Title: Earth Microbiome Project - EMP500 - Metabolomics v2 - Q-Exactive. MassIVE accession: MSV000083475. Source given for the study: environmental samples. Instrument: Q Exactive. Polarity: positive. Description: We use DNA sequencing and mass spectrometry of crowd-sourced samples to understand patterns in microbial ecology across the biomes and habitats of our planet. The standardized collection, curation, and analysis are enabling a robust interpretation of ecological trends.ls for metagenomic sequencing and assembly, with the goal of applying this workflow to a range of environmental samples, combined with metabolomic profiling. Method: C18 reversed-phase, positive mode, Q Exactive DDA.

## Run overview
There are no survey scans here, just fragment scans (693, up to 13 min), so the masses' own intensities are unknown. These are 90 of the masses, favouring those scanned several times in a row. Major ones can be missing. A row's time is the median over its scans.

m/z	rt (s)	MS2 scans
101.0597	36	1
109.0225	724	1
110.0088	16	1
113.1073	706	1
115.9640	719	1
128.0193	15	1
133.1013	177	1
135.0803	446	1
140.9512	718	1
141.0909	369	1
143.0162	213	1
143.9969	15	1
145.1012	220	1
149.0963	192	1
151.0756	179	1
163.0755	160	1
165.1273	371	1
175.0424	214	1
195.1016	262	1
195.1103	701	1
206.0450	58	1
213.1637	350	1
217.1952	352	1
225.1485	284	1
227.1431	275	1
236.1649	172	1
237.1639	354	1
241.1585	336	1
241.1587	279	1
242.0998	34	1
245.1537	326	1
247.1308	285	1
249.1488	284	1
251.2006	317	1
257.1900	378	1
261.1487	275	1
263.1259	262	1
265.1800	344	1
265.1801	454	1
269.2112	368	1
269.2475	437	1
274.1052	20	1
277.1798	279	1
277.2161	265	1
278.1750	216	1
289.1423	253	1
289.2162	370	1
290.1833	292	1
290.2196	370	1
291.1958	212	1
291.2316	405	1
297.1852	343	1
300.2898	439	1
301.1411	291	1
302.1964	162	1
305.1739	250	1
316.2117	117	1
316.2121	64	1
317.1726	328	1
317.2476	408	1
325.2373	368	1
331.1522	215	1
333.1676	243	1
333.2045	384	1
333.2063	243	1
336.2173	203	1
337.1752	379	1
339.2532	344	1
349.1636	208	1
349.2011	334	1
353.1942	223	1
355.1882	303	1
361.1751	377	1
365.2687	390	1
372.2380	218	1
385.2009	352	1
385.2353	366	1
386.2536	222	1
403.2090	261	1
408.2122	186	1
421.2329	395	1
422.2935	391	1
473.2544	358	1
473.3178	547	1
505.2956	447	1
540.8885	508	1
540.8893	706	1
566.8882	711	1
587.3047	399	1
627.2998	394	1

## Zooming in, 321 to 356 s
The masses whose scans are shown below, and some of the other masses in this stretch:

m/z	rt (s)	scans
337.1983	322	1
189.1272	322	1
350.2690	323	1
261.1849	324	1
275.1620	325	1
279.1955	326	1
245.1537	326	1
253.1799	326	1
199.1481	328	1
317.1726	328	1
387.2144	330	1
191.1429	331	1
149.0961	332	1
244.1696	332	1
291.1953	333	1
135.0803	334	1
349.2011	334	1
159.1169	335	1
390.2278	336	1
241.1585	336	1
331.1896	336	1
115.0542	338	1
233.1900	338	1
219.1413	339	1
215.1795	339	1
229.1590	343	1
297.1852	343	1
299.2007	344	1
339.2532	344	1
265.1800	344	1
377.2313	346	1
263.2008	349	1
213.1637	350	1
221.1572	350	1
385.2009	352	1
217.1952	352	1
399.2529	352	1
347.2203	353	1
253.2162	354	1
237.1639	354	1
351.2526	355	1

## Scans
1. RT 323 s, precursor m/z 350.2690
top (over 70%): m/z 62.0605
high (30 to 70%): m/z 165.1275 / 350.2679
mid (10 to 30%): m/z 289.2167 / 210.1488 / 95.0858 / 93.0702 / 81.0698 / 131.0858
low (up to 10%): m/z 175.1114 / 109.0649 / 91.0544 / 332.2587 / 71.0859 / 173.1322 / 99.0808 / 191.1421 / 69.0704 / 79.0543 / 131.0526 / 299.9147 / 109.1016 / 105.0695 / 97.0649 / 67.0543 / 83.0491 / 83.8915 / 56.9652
Composition C21H36NO3+; not identified further.
Peak assignments:
350.2679 = C21H36NO3+ (precursor)
332.2587 = C21H34NO2+ (H2O lost)
289.2167 = C19H29O2+ (C2H7NO lost)
210.1488 = C12H20NO2+ (C9H16O lost)
191.1421 = C13H19O+ (C8H17NO2 lost)
175.1114 = C12H15O+ (C9H21NO2 lost)
173.1322 = C13H17+ (C8H19NO3 lost)
165.1275 = C11H17O+ (C10H19NO2 lost)
109.1016 = C8H13+
109.0649 = C7H9O+
105.0695 = C8H9+
99.0808 = C6H11O+
97.0649 = C6H9O+
95.0858 = C7H11+
93.0702 = C7H9+
91.0544 = C7H7+
83.0491 = C5H7O+
81.0698 = C6H9+
79.0543 = C6H7+
71.0859 = C5H11+
69.0704 = C5H9+
67.0543 = C5H7+
62.0605 = C2H8NO+

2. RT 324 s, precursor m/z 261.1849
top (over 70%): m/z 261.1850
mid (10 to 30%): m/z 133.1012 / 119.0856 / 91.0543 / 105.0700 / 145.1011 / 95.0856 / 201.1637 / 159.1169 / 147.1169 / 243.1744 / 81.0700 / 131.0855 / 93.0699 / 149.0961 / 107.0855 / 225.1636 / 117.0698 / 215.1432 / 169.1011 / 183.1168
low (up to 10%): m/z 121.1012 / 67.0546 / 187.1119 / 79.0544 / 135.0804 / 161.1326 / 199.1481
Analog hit: FA 20:4;O | [M+H-H2O]+ | delta -42.0470 | -C3H6. 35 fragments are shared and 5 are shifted. Ion formula C17H25O2+. The formula is firmer than the structure.
Peak assignments:
261.1850 = C17H25O2+ (precursor)
243.1744 = C17H23O+ (H2O lost)
225.1636 = C17H21+ (2 H2O lost)
215.1432 = C15H19O+ (C2H6O lost)
201.1637 = C15H21+ (C2H4O2 lost)
187.1119 = C13H15O+ (C4H10O lost)
183.1168 = C14H15+
161.1326 = C12H17+ (C5H8O2 lost)
159.1169 = C12H15+ (C5H10O2 lost)
149.0961 = C10H13O+ (C7H12O lost)
147.1169 = C11H15+ (C6H10O2 lost)
119.0856 = C9H11+ (C8H14O2 lost)
117.0698 = C9H9+ (C8H16O2 lost)
107.0855 = C8H11+ (C9H14O2 lost)
105.0700 = C8H9+ (C9H16O2 lost)
95.0856 = C7H11+ (C10H14O2 lost)
93.0699 = C7H9+ (C10H16O2 lost)
91.0543 = C7H7+ (C10H18O2 lost)
81.0700 = C6H9+ (C11H16O2 lost)
79.0544 = C6H7+ (C11H18O2 lost)
67.0546 = C5H7+ (C12H18O2 lost)

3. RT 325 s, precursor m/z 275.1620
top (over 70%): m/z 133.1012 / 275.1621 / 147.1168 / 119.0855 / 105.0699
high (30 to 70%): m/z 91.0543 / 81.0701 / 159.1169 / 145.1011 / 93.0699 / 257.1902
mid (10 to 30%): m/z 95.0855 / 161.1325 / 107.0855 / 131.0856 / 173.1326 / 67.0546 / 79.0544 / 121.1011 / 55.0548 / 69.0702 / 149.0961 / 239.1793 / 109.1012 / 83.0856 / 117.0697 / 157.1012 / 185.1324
Composition C15H24NaO3+; not identified further. Another ion of the same compound would help confirm this.
Peak assignments:
275.1621 = C15H24NaO3+ (precursor)
185.1324 = C14H17+
173.1326 = C13H17+
161.1325 = C12H17+ (C3H7NaO3 lost)
159.1169 = C12H15+
157.1012 = C12H13+
149.0961 = C10H13O+ (C5H11NaO2 lost)
147.1168 = C11H15+ (C4H9NaO3 lost)
119.0855 = C9H11+ (C6H13NaO3 lost)
117.0697 = C9H9+
109.1012 = C8H13+ (C7H11NaO3 lost)
107.0855 = C8H11+ (C7H13NaO3 lost)
105.0699 = C8H9+ (C7H15NaO3 lost)
95.0855 = C7H11+ (C8H13NaO3 lost)
93.0699 = C7H9+ (C8H15NaO3 lost)
91.0543 = C7H7+ (C8H17NaO3 lost)
83.0856 = C6H11+ (C9H13NaO3 lost)
81.0701 = C6H9+ (C9H15NaO3 lost)
79.0544 = C6H7+ (C9H17NaO3 lost)
69.0702 = C5H9+
67.0546 = C5H7+
55.0548 = C4H7+

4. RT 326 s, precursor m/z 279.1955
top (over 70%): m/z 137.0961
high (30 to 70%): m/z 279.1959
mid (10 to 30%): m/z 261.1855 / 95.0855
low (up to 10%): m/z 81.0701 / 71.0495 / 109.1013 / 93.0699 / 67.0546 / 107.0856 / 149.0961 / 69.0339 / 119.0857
Composition C17H27O3+; not identified further.
Peak assignments:
279.1959 = C17H27O3+ (precursor)
261.1855 = C17H25O2+ (H2O lost)
149.0961 = C10H13O+ (C7H14O2 lost)
137.0961 = C9H13O+ (C8H14O2 lost)
119.0857 = C9H11+ (C8H16O3 lost)
109.1013 = C8H13+ (C9H14O3 lost)
107.0856 = C8H11+ (C9H16O3 lost)
95.0855 = C7H11+ (C10H16O3 lost)
93.0699 = C7H9+ (C10H18O3 lost)
81.0701 = C6H9+ (C11H18O3 lost)
71.0495 = C4H7O+
69.0339 = C4H5O+
67.0546 = C5H7+

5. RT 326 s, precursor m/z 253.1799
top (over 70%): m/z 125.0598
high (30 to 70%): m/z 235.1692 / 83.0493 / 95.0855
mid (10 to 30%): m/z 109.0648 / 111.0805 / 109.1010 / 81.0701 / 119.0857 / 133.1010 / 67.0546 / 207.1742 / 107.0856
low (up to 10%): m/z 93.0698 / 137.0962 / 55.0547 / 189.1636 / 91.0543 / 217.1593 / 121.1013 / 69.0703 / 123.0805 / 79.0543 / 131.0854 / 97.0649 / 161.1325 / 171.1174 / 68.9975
Composition C15H25O3+; not identified further.
Peak assignments:
235.1692 = C15H23O2+ (H2O lost)
217.1593 = C15H21O+ (2 H2O lost)
207.1742 = C14H23O+ (CH2O2 lost)
189.1636 = C14H21+ (CH2O2 + H2O lost)
171.1174 = C13H15+
161.1325 = C12H17+ (C3H8O3 lost)
137.0962 = C9H13O+ (C6H12O2 lost)
125.0598 = C7H9O2+ (C8H16O lost)
123.0805 = C8H11O+ (C7H14O2 lost)
119.0857 = C9H11+ (C6H14O3 lost)
111.0805 = C7H11O+ (C8H14O2 lost)
109.1010 = C8H13+ (C7H12O3 lost)
109.0648 = C7H9O+ (C8H16O2 lost)
107.0856 = C8H11+ (C7H14O3 lost)
97.0649 = C6H9O+ (C9H16O2 lost)
95.0855 = C7H11+ (C8H14O3 lost)
93.0698 = C7H9+ (C8H16O3 lost)
91.0543 = C7H7+ (C8H18O3 lost)
83.0493 = C5H7O+ (C10H18O2 lost)
81.0701 = C6H9+ (C9H16O3 lost)
79.0543 = C6H7+ (C9H18O3 lost)
69.0703 = C5H9+ (C10H16O3 lost)
68.9975 = C3HO2+ (C12H24O lost)
67.0546 = C5H7+ (C10H18O3 lost)
55.0547 = C4H7+ (C11H18O3 lost)

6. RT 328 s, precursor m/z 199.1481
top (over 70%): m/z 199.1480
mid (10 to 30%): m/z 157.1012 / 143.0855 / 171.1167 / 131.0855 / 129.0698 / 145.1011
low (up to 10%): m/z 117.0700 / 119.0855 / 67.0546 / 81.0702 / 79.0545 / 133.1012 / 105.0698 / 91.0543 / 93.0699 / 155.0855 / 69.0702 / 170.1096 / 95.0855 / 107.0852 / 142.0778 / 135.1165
Composition C15H19+; not identified further.
Peak assignments:
199.1480 = C15H19+ (precursor)
171.1167 = C13H15+ (C2H4 lost)
157.1012 = C12H13+ (C3H6 lost)
155.0855 = C12H11+ (C3H8 lost)
143.0855 = C11H11+ (C4H8 lost)
135.1165 = C10H15+ (C5H4 lost)
129.0698 = C10H9+ (C5H10 lost)
119.0855 = C9H11+ (C6H8 lost)
117.0700 = C9H9+ (C6H10 lost)
107.0852 = C8H11+ (C7H8 lost)
105.0698 = C8H9+ (C7H10 lost)
95.0855 = C7H11+ (C8H8 lost)
93.0699 = C7H9+ (C8H10 lost)
91.0543 = C7H7+ (C8H12 lost)
81.0702 = C6H9+ (C9H10 lost)
79.0545 = C6H7+ (C9H12 lost)
69.0702 = C5H9+ (C10H10 lost)
67.0546 = C5H7+ (C10H12 lost)

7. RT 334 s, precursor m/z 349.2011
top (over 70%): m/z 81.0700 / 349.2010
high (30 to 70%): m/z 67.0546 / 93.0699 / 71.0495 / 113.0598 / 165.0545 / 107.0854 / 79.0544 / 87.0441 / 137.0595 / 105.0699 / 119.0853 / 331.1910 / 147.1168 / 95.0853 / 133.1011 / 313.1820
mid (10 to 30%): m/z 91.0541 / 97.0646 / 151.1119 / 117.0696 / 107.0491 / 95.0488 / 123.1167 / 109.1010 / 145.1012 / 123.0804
Composition C20H29O5+; not identified further.
Peak assignments:
349.2010 = C20H29O5+ (precursor)
331.1910 = C20H27O4+ (H2O lost)
165.0545 = C9H9O3+ (C11H20O2 lost)
151.1119 = C10H15O+ (C10H14O4 lost)
147.1168 = C11H15+
137.0595 = C8H9O2+
123.1167 = C9H15+
123.0804 = C8H11O+
119.0853 = C9H11+
117.0696 = C9H9+
113.0598 = C6H9O2+
109.1010 = C8H13+
107.0854 = C8H11+
107.0491 = C7H7O+
105.0699 = C8H9+
97.0646 = C6H9O+
95.0853 = C7H11+
95.0488 = C6H7O+
93.0699 = C7H9+
91.0541 = C7H7+
87.0441 = C4H7O2+
81.0700 = C6H9+
79.0544 = C6H7+
71.0495 = C4H7O+
67.0546 = C5H7+

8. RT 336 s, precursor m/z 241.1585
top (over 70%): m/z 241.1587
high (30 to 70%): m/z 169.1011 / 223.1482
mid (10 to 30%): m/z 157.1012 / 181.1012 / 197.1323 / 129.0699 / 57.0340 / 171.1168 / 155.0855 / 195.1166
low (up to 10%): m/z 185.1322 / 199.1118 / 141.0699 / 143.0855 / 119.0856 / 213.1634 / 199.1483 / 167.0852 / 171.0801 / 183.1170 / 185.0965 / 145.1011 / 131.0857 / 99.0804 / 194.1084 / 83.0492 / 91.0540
Composition C17H21O+; not identified further.
Peak assignments:
241.1587 = C17H21O+ (precursor)
223.1482 = C17H19+ (H2O lost)
213.1634 = C16H21+ (CO lost)
199.1483 = C15H19+ (C2H2O lost)
199.1118 = C14H15O+ (C3H6 lost)
197.1323 = C15H17+ (C2H4O lost)
195.1166 = C15H15+ (C2H6O lost)
194.1084 = C15H14+•
185.1322 = C14H17+ (C3H4O lost)
185.0965 = C13H13O+ (C4H8 lost)
183.1170 = C14H15+ (C3H6O lost)
181.1012 = C14H13+ (C3H8O lost)
171.1168 = C13H15+ (C4H6O lost)
171.0801 = C12H11O+ (C5H10 lost)
169.1011 = C13H13+ (C4H8O lost)
167.0852 = C13H11+ (C4H10O lost)
157.1012 = C12H13+ (C5H8O lost)
155.0855 = C12H11+ (C5H10O lost)
143.0855 = C11H11+ (C6H10O lost)
141.0699 = C11H9+ (C6H12O lost)
129.0699 = C10H9+ (C7H12O lost)
119.0856 = C9H11+ (C8H10O lost)
99.0804 = C6H11O+ (C11H10 lost)
91.0540 = C7H7+ (C10H14O lost)
83.0492 = C5H7O+ (C12H14 lost)
57.0340 = C3H5O+ (C14H16 lost)

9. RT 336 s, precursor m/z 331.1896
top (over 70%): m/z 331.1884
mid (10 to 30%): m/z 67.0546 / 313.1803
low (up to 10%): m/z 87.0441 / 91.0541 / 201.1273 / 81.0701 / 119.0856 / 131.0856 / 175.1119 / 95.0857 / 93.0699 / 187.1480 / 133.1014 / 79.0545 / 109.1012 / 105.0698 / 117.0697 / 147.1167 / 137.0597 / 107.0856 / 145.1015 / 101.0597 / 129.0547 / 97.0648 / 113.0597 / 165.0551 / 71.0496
Ion formula probably C20H27O4+.
Peak assignments:
331.1884 = C20H27O4+ (precursor)
313.1803 = C20H25O3+ (H2O lost)
201.1273 = C14H17O+ (C6H10O3 lost)
187.1480 = C14H19+ (C6H8O4 lost)
175.1119 = C12H15O+ (C8H12O3 lost)
165.0551 = C9H9O3+ (C11H18O lost)
147.1167 = C11H15+ (C9H12O4 lost)
137.0597 = C8H9O2+ (C12H18O2 lost)
129.0547 = C6H9O3+
119.0856 = C9H11+
117.0697 = C9H9+
113.0597 = C6H9O2+
109.1012 = C8H13+
107.0856 = C8H11+
105.0698 = C8H9+
101.0597 = C5H9O2+
97.0648 = C6H9O+
95.0857 = C7H11+
93.0699 = C7H9+
91.0541 = C7H7+
87.0441 = C4H7O2+
81.0701 = C6H9+
79.0545 = C6H7+
71.0496 = C4H7O+
67.0546 = C5H7+

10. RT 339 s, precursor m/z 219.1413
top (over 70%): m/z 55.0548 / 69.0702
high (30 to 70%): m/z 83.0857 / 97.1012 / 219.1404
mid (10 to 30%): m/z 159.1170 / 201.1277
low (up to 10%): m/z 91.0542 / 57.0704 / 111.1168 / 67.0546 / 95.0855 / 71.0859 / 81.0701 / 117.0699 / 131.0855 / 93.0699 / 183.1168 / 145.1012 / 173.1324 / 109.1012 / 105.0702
C11H23O2S+; most likely C11H22O2S as [M+H]+. No structure assigned.
Peak assignments:
219.1404 = C11H23O2S+ (precursor)
111.1168 = C8H15+ (C3H8O2S lost)
109.1012 = C8H13+
105.0702 = C8H9+
97.1012 = C7H13+ (C4H10O2S lost)
95.0855 = C7H11+
93.0699 = C7H9+
91.0542 = C7H7+
83.0857 = C6H11+ (C5H12O2S lost)
81.0701 = C6H9+
71.0859 = C5H11+ (C6H12O2S lost)
69.0702 = C5H9+ (C6H14O2S lost)
67.0546 = C5H7+
57.0704 = C4H9+ (C7H14O2S lost)
55.0548 = C4H7+ (C7H16O2S lost)

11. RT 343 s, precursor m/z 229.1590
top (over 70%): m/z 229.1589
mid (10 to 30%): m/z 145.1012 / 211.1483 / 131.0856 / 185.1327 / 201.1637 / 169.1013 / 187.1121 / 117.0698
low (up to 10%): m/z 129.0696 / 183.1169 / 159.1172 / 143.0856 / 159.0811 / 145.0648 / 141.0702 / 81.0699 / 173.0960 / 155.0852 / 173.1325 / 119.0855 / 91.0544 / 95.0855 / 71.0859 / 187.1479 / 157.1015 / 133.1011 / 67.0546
Composition C16H21O+; not identified further.
Peak assignments:
229.1589 = C16H21O+ (precursor)
211.1483 = C16H19+ (H2O lost)
201.1637 = C15H21+ (CO lost)
187.1479 = C14H19+ (C2H2O lost)
187.1121 = C13H15O+ (C3H6 lost)
185.1327 = C14H17+ (C2H4O lost)
183.1169 = C14H15+ (C2H6O lost)
173.1325 = C13H17+ (C3H4O lost)
173.0960 = C12H13O+ (C4H8 lost)
169.1013 = C13H13+ (C3H8O lost)
159.1172 = C12H15+ (C4H6O lost)
159.0811 = C11H11O+ (C5H10 lost)
157.1015 = C12H13+ (C4H8O lost)
155.0852 = C12H11+ (C4H10O lost)
145.0648 = C10H9O+ (C6H12 lost)
143.0856 = C11H11+ (C5H10O lost)
141.0702 = C11H9+ (C5H12O lost)
129.0696 = C10H9+ (C6H12O lost)
119.0855 = C9H11+ (C7H10O lost)
117.0698 = C9H9+ (C7H12O lost)
95.0855 = C7H11+ (C9H10O lost)
91.0544 = C7H7+ (C9H14O lost)
81.0699 = C6H9+ (C10H12O lost)
71.0859 = C5H11+ (C11H10O lost)
67.0546 = C5H7+ (C11H14O lost)

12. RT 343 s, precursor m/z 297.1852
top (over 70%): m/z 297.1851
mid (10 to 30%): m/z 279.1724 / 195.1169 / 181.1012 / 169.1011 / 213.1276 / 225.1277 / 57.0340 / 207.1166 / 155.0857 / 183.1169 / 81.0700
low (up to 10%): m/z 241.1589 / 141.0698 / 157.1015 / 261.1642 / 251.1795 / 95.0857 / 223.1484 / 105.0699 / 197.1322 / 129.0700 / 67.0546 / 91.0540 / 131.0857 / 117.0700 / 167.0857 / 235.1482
Composition C20H25O2+; not identified further.
Peak assignments:
297.1851 = C20H25O2+ (precursor)
261.1642 = C20H21+ (2 H2O lost)
251.1795 = C19H23+ (CH2O2 lost)
241.1589 = C17H21O+ (C3H4O lost)
235.1482 = C18H19+ (C2H6O2 lost)
225.1277 = C16H17O+ (C4H8O lost)
223.1484 = C17H19+ (C3H6O2 lost)
213.1276 = C15H17O+ (C5H8O lost)
207.1166 = C16H15+ (C4H10O2 lost)
197.1322 = C15H17+ (C5H8O2 lost)
195.1169 = C15H15+ (C5H10O2 lost)
183.1169 = C14H15+ (C6H10O2 lost)
181.1012 = C14H13+ (C6H12O2 lost)
169.1011 = C13H13+ (C7H12O2 lost)
167.0857 = C13H11+ (C7H14O2 lost)
157.1015 = C12H13+ (C8H12O2 lost)
155.0857 = C12H11+ (C8H14O2 lost)
141.0698 = C11H9+ (C9H16O2 lost)
129.0700 = C10H9+ (C10H16O2 lost)
117.0700 = C9H9+ (C11H16O2 lost)
105.0699 = C8H9+ (C12H16O2 lost)
95.0857 = C7H11+
91.0540 = C7H7+
81.0700 = C6H9+
67.0546 = C5H7+
57.0340 = C3H5O+

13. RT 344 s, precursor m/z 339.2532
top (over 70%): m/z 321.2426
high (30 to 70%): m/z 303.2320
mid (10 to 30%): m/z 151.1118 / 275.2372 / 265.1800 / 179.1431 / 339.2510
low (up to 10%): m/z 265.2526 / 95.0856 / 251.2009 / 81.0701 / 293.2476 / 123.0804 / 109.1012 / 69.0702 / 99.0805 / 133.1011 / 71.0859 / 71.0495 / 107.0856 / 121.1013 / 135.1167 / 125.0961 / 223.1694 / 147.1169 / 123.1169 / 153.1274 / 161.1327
Level 3: related to FA 18:2;O, with +C2H2O (+42.0106 Da). (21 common, 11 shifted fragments) Likely C20H34O4, observed as [M+H]+. The link is tentative.
Peak assignments:
339.2510 = C20H35O4+ (precursor)
321.2426 = C20H33O3+ (H2O lost)
303.2320 = C20H31O2+ (2 H2O lost)
293.2476 = C19H33O2+ (CH2O2 lost)
275.2372 = C19H31O+ (CH2O2 + H2O lost)
265.1800 = C16H25O3+ (C4H10O lost)
223.1694 = C14H23O2+ (C6H12O2 lost)
179.1431 = C12H19O+ (C8H16O3 lost)
161.1327 = C12H17+ (C8H18O4 lost)
153.1274 = C10H17O+ (C10H18O3 lost)
151.1118 = C10H15O+ (C10H20O3 lost)
147.1169 = C11H15+ (C9H20O4 lost)
135.1167 = C10H15+
125.0961 = C8H13O+
123.1169 = C9H15+
123.0804 = C8H11O+
109.1012 = C8H13+
107.0856 = C8H11+
99.0805 = C6H11O+
95.0856 = C7H11+
81.0701 = C6H9+

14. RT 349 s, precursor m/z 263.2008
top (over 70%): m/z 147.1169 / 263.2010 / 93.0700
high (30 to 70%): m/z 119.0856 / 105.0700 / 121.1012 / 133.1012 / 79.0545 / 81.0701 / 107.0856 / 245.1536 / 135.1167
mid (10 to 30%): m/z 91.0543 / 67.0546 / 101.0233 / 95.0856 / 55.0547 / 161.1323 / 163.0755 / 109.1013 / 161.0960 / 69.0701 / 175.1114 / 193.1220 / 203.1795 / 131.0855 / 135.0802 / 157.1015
A weak lead: FA 17:3;O, C17H28O3, [M+H-H2O]+.
Peak assignments:
263.2010 = C17H27O2+ (precursor)
203.1795 = C15H23+ (C2H4O2 lost)
193.1220 = C12H17O2+ (C5H10 lost)
175.1114 = C12H15O+ (C5H12O lost)
163.0755 = C10H11O2+ (C7H16 lost)
161.1323 = C12H17+ (C5H10O2 lost)
161.0960 = C11H13O+ (C6H14O lost)
147.1169 = C11H15+ (C6H12O2 lost)
135.1167 = C10H15+ (C7H12O2 lost)
135.0802 = C9H11O+ (C8H16O lost)
119.0856 = C9H11+ (C8H16O2 lost)
109.1013 = C8H13+ (C9H14O2 lost)
107.0856 = C8H11+ (C9H16O2 lost)
105.0700 = C8H9+ (C9H18O2 lost)
95.0856 = C7H11+ (C10H16O2 lost)
93.0700 = C7H9+ (C10H18O2 lost)
91.0543 = C7H7+ (C10H20O2 lost)
81.0701 = C6H9+ (C11H18O2 lost)
79.0545 = C6H7+ (C11H20O2 lost)
69.0701 = C5H9+ (C12H18O2 lost)
67.0546 = C5H7+ (C12H20O2 lost)
55.0547 = C4H7+

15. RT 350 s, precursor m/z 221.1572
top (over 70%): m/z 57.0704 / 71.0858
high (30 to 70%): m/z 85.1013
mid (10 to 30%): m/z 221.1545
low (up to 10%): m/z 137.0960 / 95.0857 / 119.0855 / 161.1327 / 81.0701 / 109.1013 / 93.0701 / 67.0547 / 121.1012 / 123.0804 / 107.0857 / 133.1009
Ion formula probably C11H25O2S+.
Peak assignments:
221.1545 = C11H25O2S+ (precursor)
109.1013 = C8H13+
107.0857 = C8H11+
95.0857 = C7H11+
93.0701 = C7H9+
85.1013 = C6H13+ (C5H12O2S lost)
81.0701 = C6H9+
71.0858 = C5H11+ (C6H14O2S lost)
67.0547 = C5H7+
57.0704 = C4H9+ (C7H16O2S lost)

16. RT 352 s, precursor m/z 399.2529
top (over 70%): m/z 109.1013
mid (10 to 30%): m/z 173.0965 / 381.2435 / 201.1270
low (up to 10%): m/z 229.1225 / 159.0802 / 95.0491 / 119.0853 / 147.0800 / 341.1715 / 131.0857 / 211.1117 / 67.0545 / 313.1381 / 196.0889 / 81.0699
Composition C25H35O4+; not identified further. Class: Prenol lipids.
Peak assignments:
381.2435 = C25H33O3+ (H2O lost)
229.1225 = C15H17O2+ (C10H18O2 lost)
211.1117 = C15H15O+ (C10H20O3 lost)
201.1270 = C14H17O+ (C11H18O3 lost)
173.0965 = C12H13O+
159.0802 = C11H11O+
147.0800 = C10H11O+
119.0853 = C9H11+
109.1013 = C8H13+
95.0491 = C6H7O+
81.0699 = C6H9+
67.0545 = C5H7+

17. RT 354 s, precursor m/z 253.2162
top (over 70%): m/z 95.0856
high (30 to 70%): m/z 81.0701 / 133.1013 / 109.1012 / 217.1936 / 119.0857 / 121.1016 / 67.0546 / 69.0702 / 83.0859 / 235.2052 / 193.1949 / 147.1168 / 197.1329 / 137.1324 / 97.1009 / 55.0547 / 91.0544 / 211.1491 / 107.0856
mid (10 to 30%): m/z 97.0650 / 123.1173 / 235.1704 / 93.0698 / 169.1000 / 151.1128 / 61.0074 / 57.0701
Composition C16H29O2+; not identified further.
Peak assignments:
235.2052 = C16H27O+ (H2O lost)
193.1949 = C14H25+ (C2H4O2 lost)
137.1324 = C10H17+ (C6H12O2 lost)
123.1173 = C9H15+ (C7H14O2 lost)
119.0857 = C9H11+
109.1012 = C8H13+ (C8H16O2 lost)
107.0856 = C8H11+ (C8H18O2 lost)
97.1009 = C7H13+ (C9H16O2 lost)
97.0650 = C6H9O+ (C10H20O lost)
95.0856 = C7H11+ (C9H18O2 lost)
93.0698 = C7H9+ (C9H20O2 lost)
91.0544 = C7H7+
83.0859 = C6H11+ (C10H18O2 lost)
81.0701 = C6H9+ (C10H20O2 lost)
69.0702 = C5H9+ (C11H20O2 lost)
67.0546 = C5H7+ (C11H22O2 lost)
57.0701 = C4H9+ (C12H20O2 lost)
55.0547 = C4H7+ (C12H22O2 lost)

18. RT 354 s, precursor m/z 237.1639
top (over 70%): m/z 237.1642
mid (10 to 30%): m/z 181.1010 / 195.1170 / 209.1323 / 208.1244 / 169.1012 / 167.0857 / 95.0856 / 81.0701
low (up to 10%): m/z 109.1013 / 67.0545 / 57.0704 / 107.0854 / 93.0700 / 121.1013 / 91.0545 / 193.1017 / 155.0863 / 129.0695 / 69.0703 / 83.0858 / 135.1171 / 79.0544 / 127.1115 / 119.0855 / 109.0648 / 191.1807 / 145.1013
Composition C18H21+; not identified further.
Peak assignments:
237.1642 = C18H21+ (precursor)
209.1323 = C16H17+ (C2H4 lost)
208.1244 = C16H16+•
195.1170 = C15H15+ (C3H6 lost)
193.1017 = C15H13+ (C3H8 lost)
181.1010 = C14H13+ (C4H8 lost)
169.1012 = C13H13+ (C5H8 lost)
167.0857 = C13H11+ (C5H10 lost)
155.0863 = C12H11+ (C6H10 lost)
135.1171 = C10H15+ (C8H6 lost)
129.0695 = C10H9+ (C8H12 lost)
119.0855 = C9H11+ (C9H10 lost)
109.1013 = C8H13+ (C10H8 lost)
107.0854 = C8H11+ (C10H10 lost)
95.0856 = C7H11+ (C11H10 lost)
93.0700 = C7H9+ (C11H12 lost)
91.0545 = C7H7+ (C11H14 lost)
83.0858 = C6H11+ (C12H10 lost)
81.0701 = C6H9+ (C12H12 lost)
79.0544 = C6H7+ (C12H14 lost)
69.0703 = C5H9+ (C13H12 lost)
67.0545 = C5H7+ (C13H14 lost)
57.0704 = C4H9+ (C14H12 lost)

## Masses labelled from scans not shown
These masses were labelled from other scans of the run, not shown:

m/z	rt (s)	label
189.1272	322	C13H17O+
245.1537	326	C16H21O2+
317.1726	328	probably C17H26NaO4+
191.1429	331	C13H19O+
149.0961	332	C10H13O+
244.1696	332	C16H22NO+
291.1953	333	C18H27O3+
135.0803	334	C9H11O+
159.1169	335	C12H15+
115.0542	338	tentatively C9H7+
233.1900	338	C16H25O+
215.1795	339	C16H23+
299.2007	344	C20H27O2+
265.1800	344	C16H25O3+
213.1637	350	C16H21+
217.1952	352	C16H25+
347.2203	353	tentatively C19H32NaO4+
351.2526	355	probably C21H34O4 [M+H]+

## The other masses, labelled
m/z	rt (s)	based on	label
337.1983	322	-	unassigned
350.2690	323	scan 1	C21H36NO3+
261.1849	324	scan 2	C17H25O2+
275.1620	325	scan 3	probably C15H24NaO3+
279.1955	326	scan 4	C17H27O3+
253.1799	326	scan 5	C15H25O3+
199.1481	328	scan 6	C15H19+
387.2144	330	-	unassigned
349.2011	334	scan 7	C20H29O5+
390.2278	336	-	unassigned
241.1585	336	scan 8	C17H21O+
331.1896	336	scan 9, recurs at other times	tentatively C20H27O4+ (perhaps background, or a peak's tail)
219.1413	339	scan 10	probably C11H22O2S [M+H]+
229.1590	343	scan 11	C16H21O+
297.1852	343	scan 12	C20H25O2+
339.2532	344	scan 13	probably C20H34O4 [M+H]+
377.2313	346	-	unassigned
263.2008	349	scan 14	tentatively FA 17:3;O, C17H28O3 [M+H-H2O]+
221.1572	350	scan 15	tentatively C11H25O2S+
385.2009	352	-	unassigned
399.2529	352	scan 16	C25H35O4+
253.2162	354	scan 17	C16H29O2+
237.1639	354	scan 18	C18H21+